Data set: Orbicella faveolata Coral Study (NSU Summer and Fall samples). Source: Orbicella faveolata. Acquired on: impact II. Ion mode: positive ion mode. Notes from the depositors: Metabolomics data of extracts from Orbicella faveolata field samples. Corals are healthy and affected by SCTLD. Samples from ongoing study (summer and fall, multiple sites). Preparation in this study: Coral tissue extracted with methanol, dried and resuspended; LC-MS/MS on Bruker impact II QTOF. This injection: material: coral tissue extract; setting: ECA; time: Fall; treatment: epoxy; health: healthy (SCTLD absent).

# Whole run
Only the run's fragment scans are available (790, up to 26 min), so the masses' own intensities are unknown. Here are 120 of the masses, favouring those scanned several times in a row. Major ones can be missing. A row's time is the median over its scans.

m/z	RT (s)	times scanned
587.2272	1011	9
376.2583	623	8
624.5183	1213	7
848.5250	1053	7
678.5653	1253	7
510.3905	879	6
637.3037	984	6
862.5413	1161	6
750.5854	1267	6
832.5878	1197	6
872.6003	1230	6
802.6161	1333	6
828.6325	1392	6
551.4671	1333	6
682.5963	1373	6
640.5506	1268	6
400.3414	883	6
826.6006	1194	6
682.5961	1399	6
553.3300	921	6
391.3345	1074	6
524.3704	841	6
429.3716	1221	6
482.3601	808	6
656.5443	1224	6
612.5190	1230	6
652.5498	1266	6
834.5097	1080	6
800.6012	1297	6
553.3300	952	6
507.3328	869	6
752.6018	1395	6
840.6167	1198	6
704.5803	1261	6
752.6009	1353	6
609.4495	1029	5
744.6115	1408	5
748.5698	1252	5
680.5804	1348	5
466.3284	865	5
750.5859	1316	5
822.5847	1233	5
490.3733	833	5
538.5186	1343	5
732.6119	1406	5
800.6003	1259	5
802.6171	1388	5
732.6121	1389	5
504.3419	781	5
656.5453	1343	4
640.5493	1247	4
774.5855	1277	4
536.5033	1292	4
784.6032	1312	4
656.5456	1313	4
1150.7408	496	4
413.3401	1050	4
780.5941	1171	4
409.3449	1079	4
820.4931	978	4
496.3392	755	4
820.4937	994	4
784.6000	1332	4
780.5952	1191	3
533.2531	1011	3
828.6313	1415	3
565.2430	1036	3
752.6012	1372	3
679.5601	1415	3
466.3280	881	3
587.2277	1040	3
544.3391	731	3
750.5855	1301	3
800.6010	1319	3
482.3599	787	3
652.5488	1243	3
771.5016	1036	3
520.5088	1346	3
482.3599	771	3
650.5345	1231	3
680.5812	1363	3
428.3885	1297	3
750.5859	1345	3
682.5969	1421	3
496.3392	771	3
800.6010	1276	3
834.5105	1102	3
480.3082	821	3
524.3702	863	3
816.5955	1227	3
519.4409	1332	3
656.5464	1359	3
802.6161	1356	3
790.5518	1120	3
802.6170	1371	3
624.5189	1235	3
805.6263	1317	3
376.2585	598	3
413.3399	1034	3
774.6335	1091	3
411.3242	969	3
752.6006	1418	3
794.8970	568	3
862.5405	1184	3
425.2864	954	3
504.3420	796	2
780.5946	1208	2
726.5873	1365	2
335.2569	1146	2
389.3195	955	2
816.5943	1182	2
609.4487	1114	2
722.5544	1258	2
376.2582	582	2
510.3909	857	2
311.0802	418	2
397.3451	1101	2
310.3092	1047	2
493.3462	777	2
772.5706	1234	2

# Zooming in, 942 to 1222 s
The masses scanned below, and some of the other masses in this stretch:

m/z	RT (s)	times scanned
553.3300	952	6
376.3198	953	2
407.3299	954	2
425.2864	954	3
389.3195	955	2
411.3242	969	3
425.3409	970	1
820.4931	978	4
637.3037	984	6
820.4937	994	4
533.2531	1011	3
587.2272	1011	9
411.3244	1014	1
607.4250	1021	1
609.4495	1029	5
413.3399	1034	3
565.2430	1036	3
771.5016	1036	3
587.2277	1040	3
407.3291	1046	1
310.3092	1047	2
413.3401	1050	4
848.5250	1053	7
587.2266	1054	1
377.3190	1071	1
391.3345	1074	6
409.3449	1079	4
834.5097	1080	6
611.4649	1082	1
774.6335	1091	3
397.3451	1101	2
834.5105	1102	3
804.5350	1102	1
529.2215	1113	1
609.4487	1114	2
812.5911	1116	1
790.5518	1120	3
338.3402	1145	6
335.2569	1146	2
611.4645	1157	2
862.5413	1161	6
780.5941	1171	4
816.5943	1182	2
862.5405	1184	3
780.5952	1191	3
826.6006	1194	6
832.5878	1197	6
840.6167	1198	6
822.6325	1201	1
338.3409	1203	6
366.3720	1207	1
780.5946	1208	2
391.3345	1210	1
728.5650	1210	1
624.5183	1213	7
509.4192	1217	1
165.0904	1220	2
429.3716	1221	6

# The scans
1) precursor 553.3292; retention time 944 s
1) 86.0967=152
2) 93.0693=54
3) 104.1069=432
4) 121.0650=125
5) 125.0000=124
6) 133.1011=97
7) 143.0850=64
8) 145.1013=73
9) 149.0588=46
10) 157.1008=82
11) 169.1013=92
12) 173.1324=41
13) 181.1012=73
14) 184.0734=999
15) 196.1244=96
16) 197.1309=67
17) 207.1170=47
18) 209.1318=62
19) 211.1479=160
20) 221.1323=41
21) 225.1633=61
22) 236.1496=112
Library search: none. No formula scored well. By mass alone: 169.1013 C13H13+, 157.1008 C12H13+, 145.1013 C11H13+, 143.0850 C11H11+, 133.1011 C10H13+, 121.0650 C8H9O+, 104.1069 C5H14NO+, 93.0693 C7H9+, 86.0967 C5H12N+. Often a marker: 104.1069 (choline); isomers are possible.

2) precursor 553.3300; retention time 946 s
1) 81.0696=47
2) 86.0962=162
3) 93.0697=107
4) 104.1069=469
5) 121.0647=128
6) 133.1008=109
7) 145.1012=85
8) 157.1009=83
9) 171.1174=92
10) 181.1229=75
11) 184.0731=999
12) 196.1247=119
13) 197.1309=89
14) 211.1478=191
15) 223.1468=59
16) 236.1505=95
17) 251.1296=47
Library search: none. No formula scored well. By mass alone: 171.1174 C13H15+, 157.1009 C12H13+, 145.1012 C11H13+, 133.1008 C10H13+, 104.1069 C5H14NO+, 93.0697 C7H9+, 86.0962 C5H12N+. Often a marker: 104.1069 (choline); isomers are possible.

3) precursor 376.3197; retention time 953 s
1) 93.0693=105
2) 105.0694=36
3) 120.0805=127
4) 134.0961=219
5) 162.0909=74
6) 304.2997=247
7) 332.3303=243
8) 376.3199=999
[M+H]+ of C24H41NO2; a weak lead is CCCCCCCCCCCCCCCNC(Cc1ccccc1)C(=O)O or something close to it. (p = 0.69).
Peaks: m/z 376.3199 C24H42NO2+ precursor; m/z 332.3303 C23H42N+ loss of CO2; m/z 304.2997 C21H38N+ loss of C3H4O2; m/z 162.0909 C10H12NO+; m/z 134.0961 C9H12N+; m/z 120.0805 C8H10N+; m/z 105.0694 C8H9+; m/z 93.0693 C7H9+

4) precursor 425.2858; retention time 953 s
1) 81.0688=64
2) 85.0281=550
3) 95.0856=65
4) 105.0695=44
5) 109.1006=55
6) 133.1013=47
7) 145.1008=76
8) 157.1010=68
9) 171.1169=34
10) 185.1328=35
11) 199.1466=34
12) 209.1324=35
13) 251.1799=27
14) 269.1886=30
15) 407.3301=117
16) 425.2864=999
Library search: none. No formula scored well. By mass alone: 171.1169 C13H15+, 157.1010 C12H13+, 145.1008 C11H13+, 133.1013 C10H13+, 109.1006 C8H13+, 105.0695 C8H9+, 95.0856 C7H11+, 85.0281 C4H5O2+.

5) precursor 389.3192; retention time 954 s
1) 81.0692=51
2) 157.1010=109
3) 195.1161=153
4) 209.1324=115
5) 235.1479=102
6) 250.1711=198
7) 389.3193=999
Best ion formula, uncertain: C29H41+. Another ion of the same compound would help confirm this. (p = 0.76).
Peaks: m/z 389.3193 C29H41+ precursor; m/z 250.1711 C19H22+•; m/z 235.1479 C18H19+; m/z 209.1324 C16H17+; m/z 195.1161 C15H15+; m/z 157.1010 C12H13+; m/z 81.0692 C6H9+

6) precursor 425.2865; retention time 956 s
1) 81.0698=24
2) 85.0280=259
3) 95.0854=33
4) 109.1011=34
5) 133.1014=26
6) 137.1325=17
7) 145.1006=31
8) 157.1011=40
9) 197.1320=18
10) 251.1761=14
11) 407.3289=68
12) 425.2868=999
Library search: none. Candidate ion formulas, none certain: C24H41O6+ 0.15. By mass alone: 157.1011 C12H13+, 145.1006 C11H13+, 137.1325 C10H17+, 133.1014 C10H13+, 109.1011 C8H13+, 95.0854 C7H11+, 85.0280 C4H5O2+, 81.0698 C6H9+.

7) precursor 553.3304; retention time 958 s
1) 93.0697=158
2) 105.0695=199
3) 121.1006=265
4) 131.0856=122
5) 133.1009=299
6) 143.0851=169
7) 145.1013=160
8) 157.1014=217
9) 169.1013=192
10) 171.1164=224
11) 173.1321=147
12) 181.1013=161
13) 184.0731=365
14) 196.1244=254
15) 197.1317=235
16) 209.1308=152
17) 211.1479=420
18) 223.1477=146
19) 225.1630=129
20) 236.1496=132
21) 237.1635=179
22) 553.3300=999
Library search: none. Candidate ion formulas, none certain: C37H45O4+ 0.18. By mass alone: 173.1321 C13H17+, 171.1164 C13H15+, 169.1013 C13H13+, 157.1014 C12H13+, 145.1013 C11H13+, 143.0851 C11H11+, 133.1009 C10H13+, 131.0856 C10H11+, 121.1006 C9H13+, 105.0695 C8H9+, 93.0697 C7H9+.

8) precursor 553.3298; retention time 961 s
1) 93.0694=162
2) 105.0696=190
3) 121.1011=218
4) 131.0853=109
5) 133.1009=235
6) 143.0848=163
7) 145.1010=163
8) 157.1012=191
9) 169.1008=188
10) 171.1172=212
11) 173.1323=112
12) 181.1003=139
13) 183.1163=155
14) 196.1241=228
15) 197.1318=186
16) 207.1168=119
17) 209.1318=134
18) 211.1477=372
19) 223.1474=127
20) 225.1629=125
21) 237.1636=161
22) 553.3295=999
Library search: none. Candidate ion formulas, none certain: C37H45O4+ 0.52. If right, neutral C37H44O4, [M+H]+. Assuming C37H45O4+: peaks explained: 237.1636 C18H21+, 225.1629 C17H21+, 223.1474 C17H19+, 211.1477 C16H19+, 209.1318 C16H17+, 207.1168 C16H15+, 197.1318 C15H17+, 183.1163 C14H15+, 181.1003 C14H13+, 173.1323 C13H17+, 171.1172 C13H15+, 169.1008 C13H13+, 157.1012 C12H13+, 145.1010 C11H13+, 143.0848 C11H11+, 133.1009 C10H13+, 131.0853 C10H11+, 121.1011 C9H13+, 105.0696 C8H9+, 93.0694 C7H9+.

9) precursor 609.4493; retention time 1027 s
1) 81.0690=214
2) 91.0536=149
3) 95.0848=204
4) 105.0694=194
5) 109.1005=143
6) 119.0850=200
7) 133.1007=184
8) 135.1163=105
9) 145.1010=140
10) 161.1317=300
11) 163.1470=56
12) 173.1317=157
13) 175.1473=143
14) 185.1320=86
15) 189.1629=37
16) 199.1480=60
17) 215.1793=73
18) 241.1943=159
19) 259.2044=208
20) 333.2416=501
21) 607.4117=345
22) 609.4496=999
Best ion formula, uncertain: C39H61O5+.
Peaks: m/z 609.4496 C39H61O5+ precursor; m/z 333.2416 C21H33O3+; m/z 259.2044 C18H27O+; m/z 241.1943 C18H25+; m/z 215.1793 C16H23+; m/z 199.1480 C15H19+; m/z 189.1629 C14H21+; m/z 185.1320 C14H17+; m/z 175.1473 C13H19+; m/z 173.1317 C13H17+; m/z 163.1470 C12H19+; m/z 161.1317 C12H17+; m/z 145.1010 C11H13+; m/z 135.1163 C10H15+; m/z 133.1007 C10H13+; m/z 119.0850 C9H11+; m/z 109.1005 C8H13+; m/z 105.0694 C8H9+; m/z 95.0848 C7H11+; m/z 91.0536 C7H7+; m/z 81.0690 C6H9+

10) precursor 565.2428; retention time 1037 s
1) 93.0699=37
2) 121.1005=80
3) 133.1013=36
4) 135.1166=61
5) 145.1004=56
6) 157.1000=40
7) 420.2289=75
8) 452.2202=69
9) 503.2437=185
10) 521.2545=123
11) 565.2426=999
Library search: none. Candidate ion formulas, none certain: C32H37O9+ 0.25. Neutral losses: CO2 to 521.2545. By mass alone: 145.1004 C11H13+, 135.1166 C10H15+, 133.1013 C10H13+, 121.1005 C9H13+, 93.0699 C7H9+.

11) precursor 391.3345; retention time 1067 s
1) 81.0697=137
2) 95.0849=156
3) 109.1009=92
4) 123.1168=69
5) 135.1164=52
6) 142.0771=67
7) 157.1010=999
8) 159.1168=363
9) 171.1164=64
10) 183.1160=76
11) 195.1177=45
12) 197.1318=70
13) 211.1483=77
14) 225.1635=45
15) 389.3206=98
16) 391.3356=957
Best ion formula, uncertain: C29H43+. Another ion of the same compound would help confirm this. (p = 0.85).
Peaks: m/z 391.3356 C29H43+ precursor; m/z 225.1635 C17H21+; m/z 211.1483 C16H19+; m/z 197.1318 C15H17+; m/z 195.1177 C15H15+; m/z 183.1160 C14H15+; m/z 171.1164 C13H15+; m/z 159.1168 C12H15+; m/z 157.1010 C12H13+; m/z 135.1164 C10H15+; m/z 123.1168 C9H15+; m/z 109.1009 C8H13+; m/z 95.0849 C7H11+; m/z 81.0697 C6H9+

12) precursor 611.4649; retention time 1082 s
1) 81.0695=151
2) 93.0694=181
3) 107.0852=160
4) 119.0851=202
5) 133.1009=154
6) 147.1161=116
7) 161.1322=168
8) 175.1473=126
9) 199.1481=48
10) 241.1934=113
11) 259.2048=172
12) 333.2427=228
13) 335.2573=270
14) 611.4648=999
C39H63O5+; most likely C39H62O5 as [M+H]+. No structure assigned. A better scan would help confirm this. (p = 0.89).
Peaks: m/z 611.4648 C39H63O5+ precursor; m/z 335.2573 C21H35O3+; m/z 333.2427 C21H33O3+; m/z 259.2048 C18H27O+; m/z 241.1934 C18H25+; m/z 199.1481 C15H19+; m/z 175.1473 C13H19+; m/z 161.1322 C12H17+; m/z 147.1161 C11H15+; m/z 133.1009 C10H13+; m/z 119.0851 C9H11+; m/z 107.0852 C8H11+; m/z 93.0694 C7H9+; m/z 81.0695 C6H9+

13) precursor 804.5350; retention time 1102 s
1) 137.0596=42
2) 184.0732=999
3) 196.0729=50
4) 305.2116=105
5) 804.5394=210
[M+H]+ of C42H78NO11P; a weak lead is CCCCC=CCCCCCCCC(=O)OC(COC(=O)CCCCCCC1C(O)CC(O)C1C=CC(O)CCCCC)COP(=O)([O-])OCC[N+](C)(C)C or something close to it. (p = 0.51).
Ranked candidates for C42H78NO11P [M+H]+: CCCCC=CCCCCCCCC(=O)OC(COC(=O)CCCCCCC1C(O)CC(O)C1C=CC(O)CCCCC)COP(=O)([O-])OCC[N+](C)(C)C, p=0.07; CCCCC=CCCCCCCCC(=O)OCC(COP(=O)([O-])OCC[N+](C)(C)C)OC(=O)CCCCCCC1C(O)CC(O)C1C=CC(O)CCCCC, p=0.04; not listed, p=0.89
Peaks: m/z 804.5394 C42H79NO11P+ precursor; m/z 305.2116 C19H29O3+; m/z 196.0729 C6H15NO4P+; m/z 184.0732 C5H15NO4P+; m/z 137.0596 C8H9O2+

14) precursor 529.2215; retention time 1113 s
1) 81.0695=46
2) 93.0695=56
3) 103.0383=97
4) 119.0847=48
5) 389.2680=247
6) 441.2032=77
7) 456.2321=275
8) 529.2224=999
C33H29N4O3+; most likely C33H28N4O3 as [M+H]+. No structure assigned. A better scan would help confirm this. (p = 0.73).
Ranked candidates for C33H28N4O3 [M+H]+: Cc1cc(C)c(-c2c3nc(cc4nc(cc5[nH]c(c6c7[nH]c2cc7C(=O)OC6=O)CC5(C)C)C=C4)C=C3)c(C)c1, p=0.21; not listed, p=0.79
Peaks: m/z 529.2224 C33H29N4O3+ precursor; m/z 456.2321 C31H28N4+•; m/z 119.0847 C9H11+; m/z 103.0383 C4H7O3+; m/z 93.0695 C7H9+; m/z 81.0695 C6H9+

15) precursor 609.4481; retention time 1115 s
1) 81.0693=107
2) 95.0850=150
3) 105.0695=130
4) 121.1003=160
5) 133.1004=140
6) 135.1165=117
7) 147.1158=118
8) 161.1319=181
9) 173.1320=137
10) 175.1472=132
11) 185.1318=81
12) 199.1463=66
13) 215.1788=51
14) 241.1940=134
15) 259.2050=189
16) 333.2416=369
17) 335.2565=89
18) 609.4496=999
Best ion formula, uncertain: C39H61O5+.
Peaks: m/z 609.4496 C39H61O5+ precursor; m/z 335.2565 C21H35O3+; m/z 333.2416 C21H33O3+; m/z 259.2050 C18H27O+; m/z 241.1940 C18H25+; m/z 215.1788 C16H23+; m/z 185.1318 C14H17+; m/z 175.1472 C13H19+; m/z 173.1320 C13H17+; m/z 161.1319 C12H17+; m/z 147.1158 C11H15+; m/z 135.1165 C10H15+; m/z 133.1004 C10H13+; m/z 121.1003 C9H13+; m/z 105.0695 C8H9+; m/z 95.0850 C7H11+; m/z 81.0693 C6H9+

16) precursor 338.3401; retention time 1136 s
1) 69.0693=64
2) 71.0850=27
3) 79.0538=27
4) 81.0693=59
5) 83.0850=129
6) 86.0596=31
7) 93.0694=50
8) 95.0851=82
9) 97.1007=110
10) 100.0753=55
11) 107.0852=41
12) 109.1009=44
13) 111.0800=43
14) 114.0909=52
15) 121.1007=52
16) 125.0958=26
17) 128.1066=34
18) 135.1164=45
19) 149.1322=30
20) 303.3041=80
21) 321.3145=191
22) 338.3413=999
C22H44NO+; most likely C22H43NO as [M+H]+. No structure assigned. (p = 0.95). Likely class: Fatty Acyls.
Peaks: m/z 338.3413 C22H44NO+ precursor; m/z 321.3145 C22H41O+ loss of NH3; m/z 303.3041 C22H39+ loss of H2O + NH3; m/z 149.1322 C11H17+; m/z 135.1164 C10H15+; m/z 128.1066 C7H14NO+; m/z 125.0958 C8H13O+; m/z 121.1007 C9H13+; m/z 114.0909 C6H12NO+; m/z 111.0800 C7H11O+; m/z 109.1009 C8H13+; m/z 107.0852 C8H11+; m/z 100.0753 C5H10NO+; m/z 97.1007 C7H13+; m/z 95.0851 C7H11+; m/z 93.0694 C7H9+; m/z 86.0596 C4H8NO+; m/z 83.0850 C6H11+; m/z 81.0693 C6H9+; m/z 79.0538 C6H7+; m/z 71.0850 C5H11+; m/z 69.0693 C5H9+

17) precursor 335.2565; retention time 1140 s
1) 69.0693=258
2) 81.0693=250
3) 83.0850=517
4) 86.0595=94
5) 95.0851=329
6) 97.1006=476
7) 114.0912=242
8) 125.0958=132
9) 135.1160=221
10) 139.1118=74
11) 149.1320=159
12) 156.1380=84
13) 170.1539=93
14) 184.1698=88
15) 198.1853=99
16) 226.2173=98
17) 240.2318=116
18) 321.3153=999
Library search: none. No formula scored well. By mass alone: 149.1320 C11H17+, 139.1118 C9H15O+, 135.1160 C10H15+, 97.1006 C7H13+, 95.0851 C7H11+, 86.0595 C4H8NO+, 83.0850 C6H11+, 81.0693 C6H9+, 69.0693 C5H9+.

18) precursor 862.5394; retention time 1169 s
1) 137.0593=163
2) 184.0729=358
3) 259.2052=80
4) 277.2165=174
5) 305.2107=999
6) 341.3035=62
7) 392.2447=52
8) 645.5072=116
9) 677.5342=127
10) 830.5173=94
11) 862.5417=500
Best ion formula, uncertain: C44H81NO13P+. (p = 0.52).
Ranked candidates for C44H80NO13P [M+H]+: CCCCCCCCCCCCCCCCCC(=O)OCC(COP(=O)(O)OCC(N)C(=O)O)OC(=O)CCCCCCC1C(O)CC(=O)C1C=CC(O)CCCCC, p=0.07; CCCCCCCCCCCCCCCCCC(=O)OC(COC(=O)CCCCCCC1C(=O)CC(O)C1C=CC(O)CCCCC)COP(=O)(O)OCC(N)C(=O)O, p=0.05; not listed, p=0.88
Peaks: m/z 862.5417 C44H81NO13P+ precursor; m/z 830.5173 C43H77NO12P+ loss of CH4O; m/z 677.5342 C41H73O7+; m/z 645.5072 C40H69O6+; m/z 392.2447 C22H34NO5+; m/z 341.3035 C21H41O3+; m/z 305.2107 C19H29O3+; m/z 277.2165 C18H29O2+; m/z 259.2052 C18H27O+; m/z 184.0729 C5H15NO4P+; m/z 137.0593 C8H9O2+

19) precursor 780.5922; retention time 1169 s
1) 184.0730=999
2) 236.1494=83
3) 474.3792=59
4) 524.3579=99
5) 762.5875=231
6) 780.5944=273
Best ion formula, uncertain: C45H83NO7P+. A better scan would help confirm this. (p = 0.55).
Peaks: m/z 780.5944 C45H83NO7P+ precursor; m/z 184.0730 C5H15NO4P+

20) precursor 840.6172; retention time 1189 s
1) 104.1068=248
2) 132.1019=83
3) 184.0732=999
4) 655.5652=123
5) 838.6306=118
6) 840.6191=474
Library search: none. No formula scored well. By mass alone: 132.1019 C6H14NO2+, 104.1068 C5H14NO+. Often a marker: 104.1068 (choline); isomers are possible.

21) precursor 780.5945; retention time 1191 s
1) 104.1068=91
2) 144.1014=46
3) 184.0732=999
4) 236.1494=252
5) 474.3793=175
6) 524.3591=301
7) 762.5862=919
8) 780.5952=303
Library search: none. No formula scored well. Neutral losses: H2O to 762.5862. By mass alone: 104.1068 C5H14NO+.

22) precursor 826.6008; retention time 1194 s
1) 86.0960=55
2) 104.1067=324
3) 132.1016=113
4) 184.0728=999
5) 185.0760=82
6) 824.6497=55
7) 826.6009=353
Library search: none. No formula scored well. By mass alone: 104.1067 C5H14NO+, 86.0960 C5H12N+. Often a marker: 104.1067 (choline); isomers are possible.

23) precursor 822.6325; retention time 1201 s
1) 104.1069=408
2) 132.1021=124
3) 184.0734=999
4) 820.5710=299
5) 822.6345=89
C48H89NO7P+; most likely C48H88NO7P as [M+H]+. No structure assigned. (p = 0.78).
Peaks: m/z 822.6345 C48H89NO7P+ precursor; m/z 184.0734 C5H15NO4P+; m/z 132.1021 C6H14NO2+; m/z 104.1069 C5H14NO+

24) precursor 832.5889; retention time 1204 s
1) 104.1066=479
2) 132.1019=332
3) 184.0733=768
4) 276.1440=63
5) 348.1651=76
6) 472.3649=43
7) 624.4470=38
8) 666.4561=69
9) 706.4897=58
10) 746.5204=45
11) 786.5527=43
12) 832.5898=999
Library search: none. No formula scored well. By mass alone: 132.1019 C6H14NO2+, 104.1066 C5H14NO+. Often a marker: 104.1066 (choline); isomers are possible.

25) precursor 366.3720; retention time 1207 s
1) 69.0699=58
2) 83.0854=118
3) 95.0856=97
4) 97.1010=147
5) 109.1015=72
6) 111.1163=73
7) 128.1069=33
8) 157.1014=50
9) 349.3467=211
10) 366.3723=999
A weak lead: FA 24:1 amide, C24H47NO, [M+H]+. (p = 0.53).
Peaks: m/z 366.3723 C24H48NO+ precursor; m/z 349.3467 C24H45O+ loss of NH3; m/z 128.1069 C7H14NO+; m/z 111.1163 C8H15+; m/z 109.1015 C8H13+; m/z 97.1010 C7H13+; m/z 95.0856 C7H11+; m/z 83.0854 C6H11+; m/z 69.0699 C5H9+

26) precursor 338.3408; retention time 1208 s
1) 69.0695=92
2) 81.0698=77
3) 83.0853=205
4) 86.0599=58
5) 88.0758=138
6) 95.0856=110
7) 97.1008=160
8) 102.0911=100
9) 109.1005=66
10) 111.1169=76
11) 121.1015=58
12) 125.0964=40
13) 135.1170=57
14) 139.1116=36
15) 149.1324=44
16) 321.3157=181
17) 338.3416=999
A weak lead: FA 22:1 amide, C22H43NO, [M+H]+. (p = 0.54).
Peaks: m/z 338.3416 C22H44NO+ precursor; m/z 321.3157 C22H41O+ loss of NH3; m/z 149.1324 C11H17+; m/z 139.1116 C9H15O+; m/z 135.1170 C10H15+; m/z 125.0964 C8H13O+; m/z 121.1015 C9H13+; m/z 111.1169 C8H15+; m/z 109.1005 C8H13+; m/z 102.0911 C5H12NO+; m/z 97.1008 C7H13+; m/z 95.0856 C7H11+; m/z 88.0758 C4H10NO+; m/z 86.0599 C4H8NO+; m/z 83.0853 C6H11+; m/z 81.0698 C6H9+; m/z 69.0695 C5H9+

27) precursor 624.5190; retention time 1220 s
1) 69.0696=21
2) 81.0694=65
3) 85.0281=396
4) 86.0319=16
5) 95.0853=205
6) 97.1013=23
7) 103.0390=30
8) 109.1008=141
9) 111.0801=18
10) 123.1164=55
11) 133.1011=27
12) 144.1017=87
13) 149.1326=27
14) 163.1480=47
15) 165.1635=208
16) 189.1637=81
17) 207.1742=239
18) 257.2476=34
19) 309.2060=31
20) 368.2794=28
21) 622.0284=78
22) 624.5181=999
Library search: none. Candidate ion formulas, none certain: C37H70NO6+ 0.62. Assuming C37H70NO6+: assigned product ions: 368.2794 C21H38NO4+, 309.2060 C18H29O4+, 257.2476 C16H33O2+, 207.1742 C14H23O+, 189.1637 C14H21+, 165.1635 C12H21+, 163.1480 C12H19+, 149.1326 C11H17+, 133.1011 C10H13+, 123.1164 C9H15+, 111.0801 C7H11O+, 109.1008 C8H13+, 103.0390 C4H7O3+, 97.1013 C7H13+, 95.0853 C7H11+, 85.0281 C4H5O2+, 81.0694 C6H9+, 69.0696 C5H9+.

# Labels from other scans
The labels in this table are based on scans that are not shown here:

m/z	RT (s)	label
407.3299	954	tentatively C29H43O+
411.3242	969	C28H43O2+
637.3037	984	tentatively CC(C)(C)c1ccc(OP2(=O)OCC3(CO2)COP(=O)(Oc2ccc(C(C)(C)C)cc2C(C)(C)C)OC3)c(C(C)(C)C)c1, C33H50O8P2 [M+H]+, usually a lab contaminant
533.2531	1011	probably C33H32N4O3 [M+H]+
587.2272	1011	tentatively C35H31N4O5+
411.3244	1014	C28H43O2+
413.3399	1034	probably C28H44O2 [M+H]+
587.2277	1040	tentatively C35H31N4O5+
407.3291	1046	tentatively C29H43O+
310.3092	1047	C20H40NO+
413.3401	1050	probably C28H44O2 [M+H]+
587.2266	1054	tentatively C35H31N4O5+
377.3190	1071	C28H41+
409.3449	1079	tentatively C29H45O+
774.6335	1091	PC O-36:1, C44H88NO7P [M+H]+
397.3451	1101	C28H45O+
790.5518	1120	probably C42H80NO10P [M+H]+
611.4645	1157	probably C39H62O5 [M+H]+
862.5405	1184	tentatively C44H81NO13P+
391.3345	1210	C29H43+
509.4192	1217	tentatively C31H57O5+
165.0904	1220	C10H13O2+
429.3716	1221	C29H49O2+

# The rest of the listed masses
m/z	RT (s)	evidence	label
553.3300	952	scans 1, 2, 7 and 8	unknown
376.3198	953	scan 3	tentatively CCCCCCCCCCCCCCCNC(Cc1ccccc1)C(=O)O or an isomer, C24H41NO2 [M+H]+
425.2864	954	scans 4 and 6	unknown
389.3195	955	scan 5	tentatively C29H41+
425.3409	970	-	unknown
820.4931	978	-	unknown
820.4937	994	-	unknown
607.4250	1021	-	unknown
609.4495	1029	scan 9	tentatively C39H61O5+
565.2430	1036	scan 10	unknown
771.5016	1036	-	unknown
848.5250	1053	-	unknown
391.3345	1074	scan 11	tentatively C29H43+
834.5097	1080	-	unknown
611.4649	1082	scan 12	probably C39H62O5 [M+H]+
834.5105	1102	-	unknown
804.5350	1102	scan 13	tentatively CCCCC=CCCCCCCCC(=O)OC(COC(=O)CCCCCCC1C(O)CC(O)C1C=CC(O)CCCCC)COP(=O)([O-])OCC[N+](C)(C)C or an isomer, C42H78NO11P [M+H]+
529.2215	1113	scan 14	probably C33H28N4O3 [M+H]+
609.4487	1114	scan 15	tentatively C39H61O5+
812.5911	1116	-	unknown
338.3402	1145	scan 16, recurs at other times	probably C22H43NO [M+H]+ (perhaps background, or a peak's tail)
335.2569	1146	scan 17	unknown
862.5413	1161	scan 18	tentatively C44H81NO13P+
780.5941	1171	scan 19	tentatively C45H83NO7P+
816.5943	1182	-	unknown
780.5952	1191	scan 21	unknown
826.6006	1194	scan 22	unknown
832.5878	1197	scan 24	unknown
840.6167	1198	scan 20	unknown
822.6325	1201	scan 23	probably C48H88NO7P [M+H]+
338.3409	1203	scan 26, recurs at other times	tentatively FA 22:1 amide, C22H43NO [M+H]+, usually a lab contaminant (perhaps background, or a peak's tail)
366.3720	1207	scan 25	tentatively FA 24:1 amide, C24H47NO [M+H]+, usually a lab contaminant
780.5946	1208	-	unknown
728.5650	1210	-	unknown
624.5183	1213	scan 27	unknown